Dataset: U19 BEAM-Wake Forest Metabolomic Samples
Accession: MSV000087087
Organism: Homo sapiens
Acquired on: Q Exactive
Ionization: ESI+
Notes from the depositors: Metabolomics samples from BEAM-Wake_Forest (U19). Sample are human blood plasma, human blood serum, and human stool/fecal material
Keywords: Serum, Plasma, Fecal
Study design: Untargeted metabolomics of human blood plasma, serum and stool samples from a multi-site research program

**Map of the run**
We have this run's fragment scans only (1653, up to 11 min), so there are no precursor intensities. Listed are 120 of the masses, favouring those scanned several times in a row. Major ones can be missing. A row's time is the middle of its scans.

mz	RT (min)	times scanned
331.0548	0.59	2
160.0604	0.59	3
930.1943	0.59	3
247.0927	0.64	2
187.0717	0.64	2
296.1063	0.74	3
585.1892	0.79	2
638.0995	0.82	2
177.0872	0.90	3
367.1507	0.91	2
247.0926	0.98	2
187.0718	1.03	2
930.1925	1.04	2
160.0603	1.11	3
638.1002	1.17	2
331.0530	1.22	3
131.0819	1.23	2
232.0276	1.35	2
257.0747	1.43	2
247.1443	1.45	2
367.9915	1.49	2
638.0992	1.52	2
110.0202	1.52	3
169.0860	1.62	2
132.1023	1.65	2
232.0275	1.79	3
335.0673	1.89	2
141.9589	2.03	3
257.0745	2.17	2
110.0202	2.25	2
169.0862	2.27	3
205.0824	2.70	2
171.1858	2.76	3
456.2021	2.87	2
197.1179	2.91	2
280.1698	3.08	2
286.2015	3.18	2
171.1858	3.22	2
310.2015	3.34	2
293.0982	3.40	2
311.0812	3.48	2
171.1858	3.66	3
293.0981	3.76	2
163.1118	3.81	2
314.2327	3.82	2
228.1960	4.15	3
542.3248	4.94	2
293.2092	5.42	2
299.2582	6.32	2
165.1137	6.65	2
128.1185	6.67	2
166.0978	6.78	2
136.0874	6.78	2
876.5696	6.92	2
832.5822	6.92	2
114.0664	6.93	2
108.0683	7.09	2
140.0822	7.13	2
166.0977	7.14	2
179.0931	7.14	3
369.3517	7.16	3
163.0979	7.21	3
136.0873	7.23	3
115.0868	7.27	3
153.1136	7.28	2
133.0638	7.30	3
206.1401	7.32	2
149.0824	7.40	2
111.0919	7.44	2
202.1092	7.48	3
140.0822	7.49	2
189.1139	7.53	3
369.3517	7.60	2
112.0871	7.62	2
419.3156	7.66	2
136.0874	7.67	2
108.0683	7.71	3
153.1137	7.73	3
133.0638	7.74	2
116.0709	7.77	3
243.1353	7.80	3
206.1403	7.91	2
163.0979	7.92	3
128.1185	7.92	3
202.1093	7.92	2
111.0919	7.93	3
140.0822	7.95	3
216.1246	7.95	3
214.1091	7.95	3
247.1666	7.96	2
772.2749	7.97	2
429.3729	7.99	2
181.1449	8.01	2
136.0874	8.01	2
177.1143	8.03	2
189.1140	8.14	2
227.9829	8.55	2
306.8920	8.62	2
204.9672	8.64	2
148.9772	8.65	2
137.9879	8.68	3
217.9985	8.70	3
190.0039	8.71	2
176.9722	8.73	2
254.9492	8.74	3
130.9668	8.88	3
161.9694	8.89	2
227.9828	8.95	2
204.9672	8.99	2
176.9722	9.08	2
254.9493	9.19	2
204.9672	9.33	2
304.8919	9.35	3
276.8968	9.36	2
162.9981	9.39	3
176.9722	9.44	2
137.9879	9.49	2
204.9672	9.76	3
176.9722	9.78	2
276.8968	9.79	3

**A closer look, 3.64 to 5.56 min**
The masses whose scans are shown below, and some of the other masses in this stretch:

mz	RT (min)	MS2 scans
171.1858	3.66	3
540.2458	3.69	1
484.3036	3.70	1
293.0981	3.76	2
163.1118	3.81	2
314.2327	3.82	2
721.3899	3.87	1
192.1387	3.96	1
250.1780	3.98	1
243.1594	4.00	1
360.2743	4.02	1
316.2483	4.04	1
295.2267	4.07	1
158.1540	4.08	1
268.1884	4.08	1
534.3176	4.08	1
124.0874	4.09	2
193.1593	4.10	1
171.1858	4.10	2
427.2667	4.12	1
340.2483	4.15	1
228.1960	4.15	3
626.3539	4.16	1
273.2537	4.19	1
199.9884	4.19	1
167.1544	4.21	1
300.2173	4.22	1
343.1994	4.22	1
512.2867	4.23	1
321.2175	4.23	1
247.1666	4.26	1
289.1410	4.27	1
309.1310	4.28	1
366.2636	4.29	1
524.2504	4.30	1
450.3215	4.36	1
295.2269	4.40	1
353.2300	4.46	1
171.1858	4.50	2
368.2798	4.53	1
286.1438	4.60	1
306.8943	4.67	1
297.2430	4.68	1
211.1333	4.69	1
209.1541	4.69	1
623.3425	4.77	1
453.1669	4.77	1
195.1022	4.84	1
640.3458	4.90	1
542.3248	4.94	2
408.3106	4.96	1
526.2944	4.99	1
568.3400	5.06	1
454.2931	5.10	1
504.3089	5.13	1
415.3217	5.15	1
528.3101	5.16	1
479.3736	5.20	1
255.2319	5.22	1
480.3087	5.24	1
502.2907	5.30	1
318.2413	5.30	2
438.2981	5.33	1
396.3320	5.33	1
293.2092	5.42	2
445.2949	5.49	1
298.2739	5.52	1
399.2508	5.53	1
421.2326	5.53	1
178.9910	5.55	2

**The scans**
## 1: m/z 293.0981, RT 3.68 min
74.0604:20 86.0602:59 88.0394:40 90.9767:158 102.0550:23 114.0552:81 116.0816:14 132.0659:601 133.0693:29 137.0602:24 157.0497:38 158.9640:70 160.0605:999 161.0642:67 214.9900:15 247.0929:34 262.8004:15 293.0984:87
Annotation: Neutral formula C10H16N2O8 ([M+H]+); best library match EDTA, SMILES O=C(O)CN(CCN(CC(=O)O)CC(=O)O)CC(=O)O. Regioisomers cannot be ruled out by MS2.
Peak formulas, by exact mass:
- 74.0604: C3H8NO+
- 86.0602: C4H8NO+
- 88.0394: C3H6NO2+
- 102.0550: C4H8NO2+
- 114.0552: C5H8NO2+
- 132.0659: C5H10NO3+
- 160.0605: C6H10NO4+
- 247.0929: C9H15N2O6+ (CH2O2 lost)
- 293.0984: precursor

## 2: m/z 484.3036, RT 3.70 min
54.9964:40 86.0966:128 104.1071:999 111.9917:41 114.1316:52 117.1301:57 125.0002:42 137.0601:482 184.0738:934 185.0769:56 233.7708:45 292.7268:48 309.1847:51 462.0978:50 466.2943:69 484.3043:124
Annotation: Tentatively the lipid LPC 14:0;O (C22H46NO8P, [M+H]+). Estimated probability 0.91.
Peak formulas, by exact mass:
- 86.0966: C5H12N+
- 104.1071: C5H14NO+
- 125.0002: C2H6O4P+
- 137.0601: C8H9O2+
- 184.0738: C5H15NO4P+
- 466.2943: C22H45NO7P+ (H2O lost)
- 484.3043: precursor

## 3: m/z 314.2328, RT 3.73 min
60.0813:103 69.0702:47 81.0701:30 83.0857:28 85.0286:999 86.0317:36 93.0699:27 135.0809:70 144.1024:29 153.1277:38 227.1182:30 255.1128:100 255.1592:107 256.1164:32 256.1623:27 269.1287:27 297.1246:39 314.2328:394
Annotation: Level 3: CAR 10:1 | C17H31NO4 | [M+H]+. The chain is known only by its carbons and double bonds.
Peak formulas, by exact mass:
- 60.0813: C3H10N+
- 69.0702: C5H9+
- 85.0286: C4H5O2+
- 135.0809: C9H11O+
- 255.1592: C14H23O4+ (C3H9N lost)
- 314.2328: precursor

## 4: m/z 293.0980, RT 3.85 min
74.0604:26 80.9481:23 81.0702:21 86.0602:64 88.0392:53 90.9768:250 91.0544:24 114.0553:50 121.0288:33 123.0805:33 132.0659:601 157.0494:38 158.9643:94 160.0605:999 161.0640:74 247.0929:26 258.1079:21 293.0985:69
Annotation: EDTA, O=C(O)CN(CCN(CC(=O)O)CC(=O)O)CC(=O)O; C10H16N2O8, [M+H]+. No standard was run. Estimated probability 0.92. Class: Carboxylic acids and derivatives.
Candidates for C10H16N2O8 [M+H]+, with the chance of each:
- EDTA, O=C(O)CN(CCN(CC(=O)O)CC(=O)O)CC(=O)O (0.92)
- none of these (0.08)
Peak formulas, by exact mass:
- 86.0602: C4H8NO+
- 88.0392: C3H6NO2+
- 114.0553: C5H8NO2+
- 132.0659: C5H10NO3+
- 160.0605: C6H10NO4+
- 293.0985: precursor

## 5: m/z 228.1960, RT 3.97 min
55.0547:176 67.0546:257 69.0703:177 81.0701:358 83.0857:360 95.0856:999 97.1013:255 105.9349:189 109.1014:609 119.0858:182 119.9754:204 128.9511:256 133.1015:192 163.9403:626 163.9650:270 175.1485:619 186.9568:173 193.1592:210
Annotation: The ion is C13H26NO2+. Estimated probability 1.00.
Peak formulas, by exact mass:
- 55.0547: C4H7+
- 67.0546: C5H7+
- 69.0703: C5H9+
- 81.0701: C6H9+
- 83.0857: C6H11+
- 95.0856: C7H11+
- 97.1013: C7H13+
- 109.1014: C8H13+
- 119.0858: C9H11+
- 133.1015: C10H13+
- 175.1485: C13H19+ (2 H2O + NH3 lost)
- 193.1592: C13H21O+ (H2O + NH3 lost)

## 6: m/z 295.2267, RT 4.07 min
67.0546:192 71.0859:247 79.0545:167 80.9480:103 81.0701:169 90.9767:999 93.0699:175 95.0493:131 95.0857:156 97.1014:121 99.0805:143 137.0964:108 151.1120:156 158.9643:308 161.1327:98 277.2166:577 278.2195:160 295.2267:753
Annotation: Likely formula C18H30O3 ([M+H]+, ion C18H31O3+). Estimated probability 0.80.
Peak formulas, by exact mass:
- 67.0546: C5H7+
- 71.0859: C5H11+
- 79.0545: C6H7+
- 81.0701: C6H9+
- 93.0699: C7H9+
- 95.0493: C6H7O+
- 95.0857: C7H11+
- 97.1014: C7H13+
- 99.0805: C6H11O+
- 137.0964: C9H13O+
- 151.1120: C10H15O+
- 161.1327: C12H17+
- 277.2166: C18H29O2+ (H2O lost)
- 295.2267: precursor

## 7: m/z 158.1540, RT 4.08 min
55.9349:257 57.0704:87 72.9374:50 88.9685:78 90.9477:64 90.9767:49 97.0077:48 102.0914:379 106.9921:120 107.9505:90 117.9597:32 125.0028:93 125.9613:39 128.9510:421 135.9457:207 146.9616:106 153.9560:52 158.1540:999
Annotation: Likely formula C9H19NO ([M+H]+, ion C9H20NO+).

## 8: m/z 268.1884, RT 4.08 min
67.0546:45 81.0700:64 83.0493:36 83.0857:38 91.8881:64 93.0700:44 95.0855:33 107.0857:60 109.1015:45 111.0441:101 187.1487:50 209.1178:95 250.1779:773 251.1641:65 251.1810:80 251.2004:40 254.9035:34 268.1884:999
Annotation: Losses from the precursor: H2O to 250.1779. Fragments with one fitting formula: 67.0546 C5H7+. Ranked ion formulas (unconfirmed): C13H27NNaO3+, score 0.17.

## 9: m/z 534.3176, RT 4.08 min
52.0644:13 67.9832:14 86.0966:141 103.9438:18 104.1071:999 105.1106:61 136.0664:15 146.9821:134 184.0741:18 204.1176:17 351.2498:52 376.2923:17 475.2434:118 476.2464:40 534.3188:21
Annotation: Tentatively the lipid LPC 16:0;O (C24H50NO8P, [M+Na]+). Estimated probability 0.97.
Peak formulas, by exact mass:
- 86.0966: C5H12N+
- 104.1071: C5H14NO+
- 146.9821: C2H5NaO4P+
- 475.2434: C21H41NaO8P+ (C3H9N lost)
- 534.3188: precursor

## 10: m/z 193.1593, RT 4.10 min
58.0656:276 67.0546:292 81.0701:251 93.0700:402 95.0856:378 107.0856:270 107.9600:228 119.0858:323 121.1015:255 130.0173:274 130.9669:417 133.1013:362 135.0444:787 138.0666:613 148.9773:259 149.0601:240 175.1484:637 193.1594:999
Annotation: The ion is C13H21O+. Possibly formed in the source.

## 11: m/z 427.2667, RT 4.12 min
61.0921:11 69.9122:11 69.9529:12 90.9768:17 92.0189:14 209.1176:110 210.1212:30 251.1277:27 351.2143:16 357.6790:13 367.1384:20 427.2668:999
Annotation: The ion is C21H40NaO7+. This ion alone may not settle the call.

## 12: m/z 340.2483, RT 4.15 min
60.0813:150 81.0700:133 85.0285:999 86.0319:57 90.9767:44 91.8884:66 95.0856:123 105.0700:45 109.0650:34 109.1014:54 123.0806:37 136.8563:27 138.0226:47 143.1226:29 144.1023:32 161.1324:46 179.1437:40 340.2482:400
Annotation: Probably CAR 12:2, C19H33NO4, as [M+H]+. Estimated probability 0.78.
Peak formulas, by exact mass:
- 60.0813: C3H10N+
- 81.0700: C6H9+
- 85.0285: C4H5O2+
- 95.0856: C7H11+
- 105.0700: C8H9+
- 109.1014: C8H13+
- 161.1324: C12H17+
- 179.1437: C12H19O+
- 340.2482: precursor

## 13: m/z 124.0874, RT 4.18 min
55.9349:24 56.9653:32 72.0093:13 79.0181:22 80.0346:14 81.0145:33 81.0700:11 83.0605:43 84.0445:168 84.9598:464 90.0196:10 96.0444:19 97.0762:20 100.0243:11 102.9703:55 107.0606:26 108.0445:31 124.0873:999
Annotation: Ion formula probably C6H10N3+. This spectrum alone may not be enough to confirm it.

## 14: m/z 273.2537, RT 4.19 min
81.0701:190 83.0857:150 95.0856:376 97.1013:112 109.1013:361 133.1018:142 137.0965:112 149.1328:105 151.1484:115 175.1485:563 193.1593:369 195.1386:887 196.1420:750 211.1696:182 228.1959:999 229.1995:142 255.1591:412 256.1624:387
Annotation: Ion formula probably C15H33N2O2+. This spectrum alone may not be enough to confirm it. Some main peaks are unassigned, so the spectrum may be mixed.

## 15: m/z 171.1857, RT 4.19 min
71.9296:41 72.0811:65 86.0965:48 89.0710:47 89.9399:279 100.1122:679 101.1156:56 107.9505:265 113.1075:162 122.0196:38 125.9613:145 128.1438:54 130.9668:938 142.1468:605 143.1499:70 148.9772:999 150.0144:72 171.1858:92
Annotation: Likely formula C10H22N2 ([M+H]+, ion C10H23N2+). Some main peaks are unassigned, so the spectrum may be mixed.

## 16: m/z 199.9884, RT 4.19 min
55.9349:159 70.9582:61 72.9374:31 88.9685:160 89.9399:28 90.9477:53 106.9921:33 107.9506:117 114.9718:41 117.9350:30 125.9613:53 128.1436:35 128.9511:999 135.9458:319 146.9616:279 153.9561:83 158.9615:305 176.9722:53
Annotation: Likely inorganic or metal-containing ion. Estimated probability 0.80.

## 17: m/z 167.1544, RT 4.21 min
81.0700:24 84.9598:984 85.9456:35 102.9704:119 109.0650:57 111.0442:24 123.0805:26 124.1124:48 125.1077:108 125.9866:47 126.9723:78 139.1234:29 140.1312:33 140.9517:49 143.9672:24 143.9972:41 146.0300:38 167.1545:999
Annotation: Ion formula probably C10H19N2+. This spectrum alone may not be enough to confirm it.

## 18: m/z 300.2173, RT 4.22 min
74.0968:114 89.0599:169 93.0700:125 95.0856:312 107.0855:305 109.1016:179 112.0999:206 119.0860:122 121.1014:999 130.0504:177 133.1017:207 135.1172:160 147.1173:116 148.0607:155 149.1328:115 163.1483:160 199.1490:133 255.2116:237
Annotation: Ion formula probably C16H30NO4+. Estimated probability 0.74.
Peak formulas, by exact mass:
- 74.0968: C4H12N+
- 93.0700: C7H9+
- 95.0856: C7H11+
- 107.0855: C8H11+
- 109.1016: C8H13+
- 119.0860: C9H11+
- 121.1014: C9H13+
- 130.0504: C5H8NO3+
- 133.1017: C10H13+
- 135.1172: C10H15+
- 147.1173: C11H15+
- 148.0607: C5H10NO4+
- 149.1328: C11H17+
- 163.1483: C12H19+
- 199.1490: C15H19+

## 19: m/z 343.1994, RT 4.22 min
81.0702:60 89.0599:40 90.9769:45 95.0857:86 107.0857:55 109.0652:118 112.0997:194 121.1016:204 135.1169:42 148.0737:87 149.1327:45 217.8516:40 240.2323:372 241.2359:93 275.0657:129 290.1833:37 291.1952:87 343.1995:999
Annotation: Likely formula C18H28N2O3 ([M+Na]+, ion C18H28N2NaO3+). This ion alone may not settle the call. Estimated probability 0.80.
Peak formulas, by exact mass:
- 81.0702: C6H9+
- 95.0857: C7H11+
- 107.0857: C8H11+
- 109.0652: C7H9O+
- 121.1016: C9H13+
- 135.1169: C10H15+
- 148.0737: C7H11NNaO+
- 149.1327: C11H17+
- 291.1952: C18H27O3+ (HN2Na lost)
- 343.1995: precursor

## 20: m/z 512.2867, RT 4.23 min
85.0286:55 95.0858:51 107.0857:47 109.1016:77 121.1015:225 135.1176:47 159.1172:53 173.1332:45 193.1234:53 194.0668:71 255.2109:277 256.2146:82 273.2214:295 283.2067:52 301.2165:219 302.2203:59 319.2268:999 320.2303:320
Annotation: Likely formula C26H38O9 ([M+NH4]+, ion C26H42NO9+). Estimated probability 0.88.
Peak formulas, by exact mass:
- 85.0286: C4H5O2+
- 95.0858: C7H11+
- 107.0857: C8H11+
- 109.1016: C8H13+
- 121.1015: C9H13+
- 135.1176: C10H15+
- 159.1172: C12H15+
- 173.1332: C13H17+
- 193.1234: C12H17O2+
- 194.0668: C6H12NO6+
- 255.2109: C19H27+
- 273.2214: C19H29O+
- 283.2067: C20H27O+
- 301.2165: C20H29O2+
- 319.2268: C20H31O3+

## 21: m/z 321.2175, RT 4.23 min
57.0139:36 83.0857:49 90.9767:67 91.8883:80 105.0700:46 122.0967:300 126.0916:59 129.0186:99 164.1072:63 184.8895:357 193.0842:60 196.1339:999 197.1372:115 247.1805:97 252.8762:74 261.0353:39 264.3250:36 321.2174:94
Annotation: Comes out with scan 19, and the two masses fit one molecule, C18H28N2O3, as [M+Na]+ there and [M+H]+ here. Going by this scan only: Fragments with one fitting formula: 164.1072 C10H14NO+, 126.0916 C7H12NO+, 122.0967 C8H12N+.

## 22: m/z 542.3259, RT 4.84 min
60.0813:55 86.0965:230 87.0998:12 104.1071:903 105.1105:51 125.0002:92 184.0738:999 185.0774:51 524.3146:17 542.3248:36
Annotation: Fragments are those of a lysophosphatidylcholine. Mass fits LPC 20:5, C28H48NO7P, as [M+H]+. The chain is known only by its carbons and double bonds.
Peak formulas, by exact mass:
- 60.0813: C3H10N+
- 86.0965: C5H12N+
- 104.1071: C5H14NO+
- 125.0002: C2H6O4P+
- 184.0738: C5H15NO4P+
- 542.3248: precursor

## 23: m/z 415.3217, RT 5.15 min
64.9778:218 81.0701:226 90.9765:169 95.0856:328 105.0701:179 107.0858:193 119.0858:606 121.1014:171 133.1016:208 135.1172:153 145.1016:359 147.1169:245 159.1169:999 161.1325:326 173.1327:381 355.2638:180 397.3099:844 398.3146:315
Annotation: [M+H-2H2O]+ of C27H46O5; probably trihydroxycholestanoic acid, CC(CCCC(C)C1CCC2C3C(O)CC4CC(O)CCC4(C)C3CC(O)C12C)C(=O)O or a near isomer. Estimated probability 0.78.
Candidates for C27H46O5 [M+H-2H2O]+, with the chance of each:
- trihydroxycholestanoic acid, CC(CCCC(C)C1CCC2C3C(O)CC4CC(O)CCC4(C)C3CC(O)C12C)C(=O)O (0.20)
- CC(CCCC(C)C1CC(O)C2C3C(O)CC4CC(O)CCC4(C)C3CCC12C)C(=O)O (0.06)
- CCC1C(O)C2C(CC(O)C3(C)C(C(C)CC(C)C(=O)O)CCC23)C2(C)CCC(O)CC12 (0.04)
- none of these (0.70)
Peak formulas, by exact mass:
- 81.0701: C6H9+
- 95.0856: C7H11+
- 105.0701: C8H9+
- 107.0858: C8H11+
- 119.0858: C9H11+
- 121.1014: C9H13+
- 133.1016: C10H13+
- 135.1172: C10H15+
- 145.1016: C11H13+
- 147.1169: C11H15+
- 159.1169: C12H15+
- 161.1325: C12H17+
- 173.1327: C13H17+
- 355.2638: C24H35O2+ (C3H8O lost)
- 397.3099: C27H41O2+ (H2O lost)

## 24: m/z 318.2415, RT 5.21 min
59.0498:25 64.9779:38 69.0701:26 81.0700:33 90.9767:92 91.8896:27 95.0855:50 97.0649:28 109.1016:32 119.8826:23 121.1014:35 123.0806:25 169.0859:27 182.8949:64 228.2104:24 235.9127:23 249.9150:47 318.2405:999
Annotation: The ion is C18H33NNaO2+. This ion alone may not settle the call.

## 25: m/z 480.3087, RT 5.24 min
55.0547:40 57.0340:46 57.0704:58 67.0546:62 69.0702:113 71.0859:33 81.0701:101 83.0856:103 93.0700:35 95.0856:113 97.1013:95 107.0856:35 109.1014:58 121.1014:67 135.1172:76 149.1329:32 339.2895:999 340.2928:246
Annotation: LPE 18:1, C23H46NO7P, [M+H]+; lysophosphatidylethanolamine by its class-specific fragments.
Peak formulas, by exact mass:
- 57.0340: C3H5O+
- 57.0704: C4H9+
- 67.0546: C5H7+
- 69.0702: C5H9+
- 81.0701: C6H9+
- 83.0856: C6H11+
- 95.0856: C7H11+
- 97.1013: C7H13+
- 109.1014: C8H13+
- 121.1014: C9H13+
- 135.1172: C10H15+
- 339.2895: C21H39O3+

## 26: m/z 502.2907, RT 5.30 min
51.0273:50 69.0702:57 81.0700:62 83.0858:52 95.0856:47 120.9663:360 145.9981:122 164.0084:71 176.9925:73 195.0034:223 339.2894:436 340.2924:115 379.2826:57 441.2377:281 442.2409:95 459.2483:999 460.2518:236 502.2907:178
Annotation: Appears at about the same time as scan 25, and together they fit one molecule, C23H46NO7P, as [M+H]+ there and [M+Na]+ here. C23H46NO7P, seen as [M+Na]+: LPE 18:1.
Peak formulas, by exact mass:
- 81.0700: C6H9+
- 83.0858: C6H11+
- 95.0856: C7H11+
- 145.9981: C2H6NNaO3P+
- 164.0084: C2H8NNaO4P+
- 176.9925: C3H7NaO5P+
- 195.0034: C3H9NaO6P+
- 339.2894: C21H39O3+
- 379.2826: C21H40NaO4+
- 441.2377: C21H39NaO6P+ (C2H7NO lost)
- 459.2483: C21H41NaO7P+ (C2H5N lost)
- 502.2907: precursor

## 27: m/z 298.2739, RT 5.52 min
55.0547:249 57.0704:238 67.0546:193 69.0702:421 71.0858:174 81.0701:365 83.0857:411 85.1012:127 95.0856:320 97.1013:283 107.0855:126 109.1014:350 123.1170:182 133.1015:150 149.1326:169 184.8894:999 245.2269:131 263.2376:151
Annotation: The ion is C18H36NO2+. Estimated probability 0.99.
Peak formulas, by exact mass:
- 55.0547: C4H7+
- 57.0704: C4H9+
- 67.0546: C5H7+
- 69.0702: C5H9+
- 71.0858: C5H11+
- 81.0701: C6H9+
- 83.0857: C6H11+
- 85.1012: C6H13+
- 95.0856: C7H11+
- 97.1013: C7H13+
- 107.0855: C8H11+
- 109.1014: C8H13+
- 123.1170: C9H15+
- 133.1015: C10H13+
- 149.1326: C11H17+
- 245.2269: C18H29+ (2 H2O + NH3 lost)
- 263.2376: C18H31O+ (H2O + NH3 lost)

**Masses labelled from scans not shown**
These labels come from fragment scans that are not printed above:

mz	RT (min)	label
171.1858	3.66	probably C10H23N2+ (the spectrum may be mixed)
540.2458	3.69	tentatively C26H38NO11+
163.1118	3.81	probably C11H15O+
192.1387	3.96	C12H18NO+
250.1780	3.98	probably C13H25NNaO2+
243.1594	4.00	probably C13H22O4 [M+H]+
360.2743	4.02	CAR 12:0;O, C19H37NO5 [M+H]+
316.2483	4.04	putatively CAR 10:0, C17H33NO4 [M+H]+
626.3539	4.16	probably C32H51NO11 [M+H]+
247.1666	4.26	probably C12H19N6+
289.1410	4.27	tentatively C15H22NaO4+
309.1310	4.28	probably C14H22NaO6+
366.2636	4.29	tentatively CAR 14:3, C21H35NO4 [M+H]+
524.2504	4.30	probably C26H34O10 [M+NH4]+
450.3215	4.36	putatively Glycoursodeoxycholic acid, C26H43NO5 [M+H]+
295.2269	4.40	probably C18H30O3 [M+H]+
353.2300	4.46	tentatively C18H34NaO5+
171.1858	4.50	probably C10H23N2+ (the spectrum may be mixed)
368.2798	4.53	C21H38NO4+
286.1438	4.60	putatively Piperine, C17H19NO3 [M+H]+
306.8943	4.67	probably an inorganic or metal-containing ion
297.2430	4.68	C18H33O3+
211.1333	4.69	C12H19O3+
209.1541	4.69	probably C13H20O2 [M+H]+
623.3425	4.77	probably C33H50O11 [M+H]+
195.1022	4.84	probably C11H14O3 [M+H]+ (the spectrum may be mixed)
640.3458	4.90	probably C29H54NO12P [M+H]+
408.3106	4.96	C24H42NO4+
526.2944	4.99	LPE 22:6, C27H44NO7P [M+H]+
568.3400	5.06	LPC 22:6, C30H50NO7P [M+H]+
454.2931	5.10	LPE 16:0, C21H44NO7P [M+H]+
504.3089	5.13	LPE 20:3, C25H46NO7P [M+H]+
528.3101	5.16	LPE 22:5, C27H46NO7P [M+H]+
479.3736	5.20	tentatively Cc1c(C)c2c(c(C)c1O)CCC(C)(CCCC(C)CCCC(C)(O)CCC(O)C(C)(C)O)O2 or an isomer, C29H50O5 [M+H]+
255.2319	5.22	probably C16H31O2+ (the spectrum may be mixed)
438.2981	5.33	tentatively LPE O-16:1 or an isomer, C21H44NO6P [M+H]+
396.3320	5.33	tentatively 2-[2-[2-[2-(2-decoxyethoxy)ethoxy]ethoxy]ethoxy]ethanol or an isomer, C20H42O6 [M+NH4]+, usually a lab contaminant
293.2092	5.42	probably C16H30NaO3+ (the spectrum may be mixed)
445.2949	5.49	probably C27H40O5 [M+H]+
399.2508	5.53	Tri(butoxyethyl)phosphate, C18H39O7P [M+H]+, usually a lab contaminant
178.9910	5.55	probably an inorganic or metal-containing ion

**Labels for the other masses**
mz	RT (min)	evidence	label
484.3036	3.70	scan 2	tentatively LPC 14:0;O, C22H46NO8P [M+H]+
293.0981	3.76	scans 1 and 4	putatively EDTA, C10H16N2O8 [M+H]+, usually a lab contaminant
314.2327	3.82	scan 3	CAR 10:1, C17H31NO4 [M+H]+
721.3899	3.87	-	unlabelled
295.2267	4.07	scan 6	probably C18H30O3 [M+H]+
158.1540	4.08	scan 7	probably C9H19NO [M+H]+
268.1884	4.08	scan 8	unlabelled
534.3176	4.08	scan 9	tentatively LPC 16:0;O, C24H50NO8P [M+Na]+
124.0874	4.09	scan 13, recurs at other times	tentatively C6H10N3+ (perhaps background, or a peak's tail)
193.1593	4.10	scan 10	probably C13H21O+
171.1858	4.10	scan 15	probably C10H22N2 [M+H]+ (the spectrum may be mixed)
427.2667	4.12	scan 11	probably C21H40NaO7+
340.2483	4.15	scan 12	likely CAR 12:2, C19H33NO4 [M+H]+
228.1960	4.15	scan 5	C13H26NO2+
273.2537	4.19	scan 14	tentatively C15H33N2O2+ (the spectrum may be mixed)
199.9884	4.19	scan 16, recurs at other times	probably an inorganic or metal-containing ion (perhaps background, or a peak's tail)
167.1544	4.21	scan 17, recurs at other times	tentatively C10H19N2+ (perhaps background, or a peak's tail)
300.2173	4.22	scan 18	tentatively C16H30NO4+
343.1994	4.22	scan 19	probably C18H28N2O3 [M+Na]+
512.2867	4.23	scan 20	probably C26H38O9 [M+NH4]+
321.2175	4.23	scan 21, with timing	probably [M+H]+ of the molecule that gives 343.1994 (C18H28N2O3)
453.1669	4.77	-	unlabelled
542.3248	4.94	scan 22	LPC 20:5, C28H48NO7P [M+H]+
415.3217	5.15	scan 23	likely trihydroxycholestanoic acid or an isomer, C27H46O5 [M+H-2H2O]+
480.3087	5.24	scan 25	LPE 18:1, C23H46NO7P [M+H]+
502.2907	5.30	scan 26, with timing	probably [M+Na]+ of the molecule that gives 480.3087 (LPE 18:1)
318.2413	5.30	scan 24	probably C18H33NNaO2+
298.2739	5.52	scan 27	C18H36NO2+
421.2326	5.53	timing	probably [M+Na]+ of the molecule that gives 399.2508 (Tri(butoxyethyl)phosphate), usually a lab contaminant

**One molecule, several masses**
- At 4.22 min, 2 masses probably come from one molecule, C18H28N2O3: 343.1994 [M+Na]+ and 321.2175 [M+H]+.
- At 5.24 min, 2 masses probably come from one molecule, LPE 18:1 (C23H46NO7P): 480.3087 [M+H]+ and 502.2907 [M+Na]+.
- At 5.53 min, 2 masses probably come from one molecule, Tri(butoxyethyl)phosphate (C18H39O7P), usually a lab contaminant: 399.2508 [M+H]+ and 421.2326 [M+Na]+.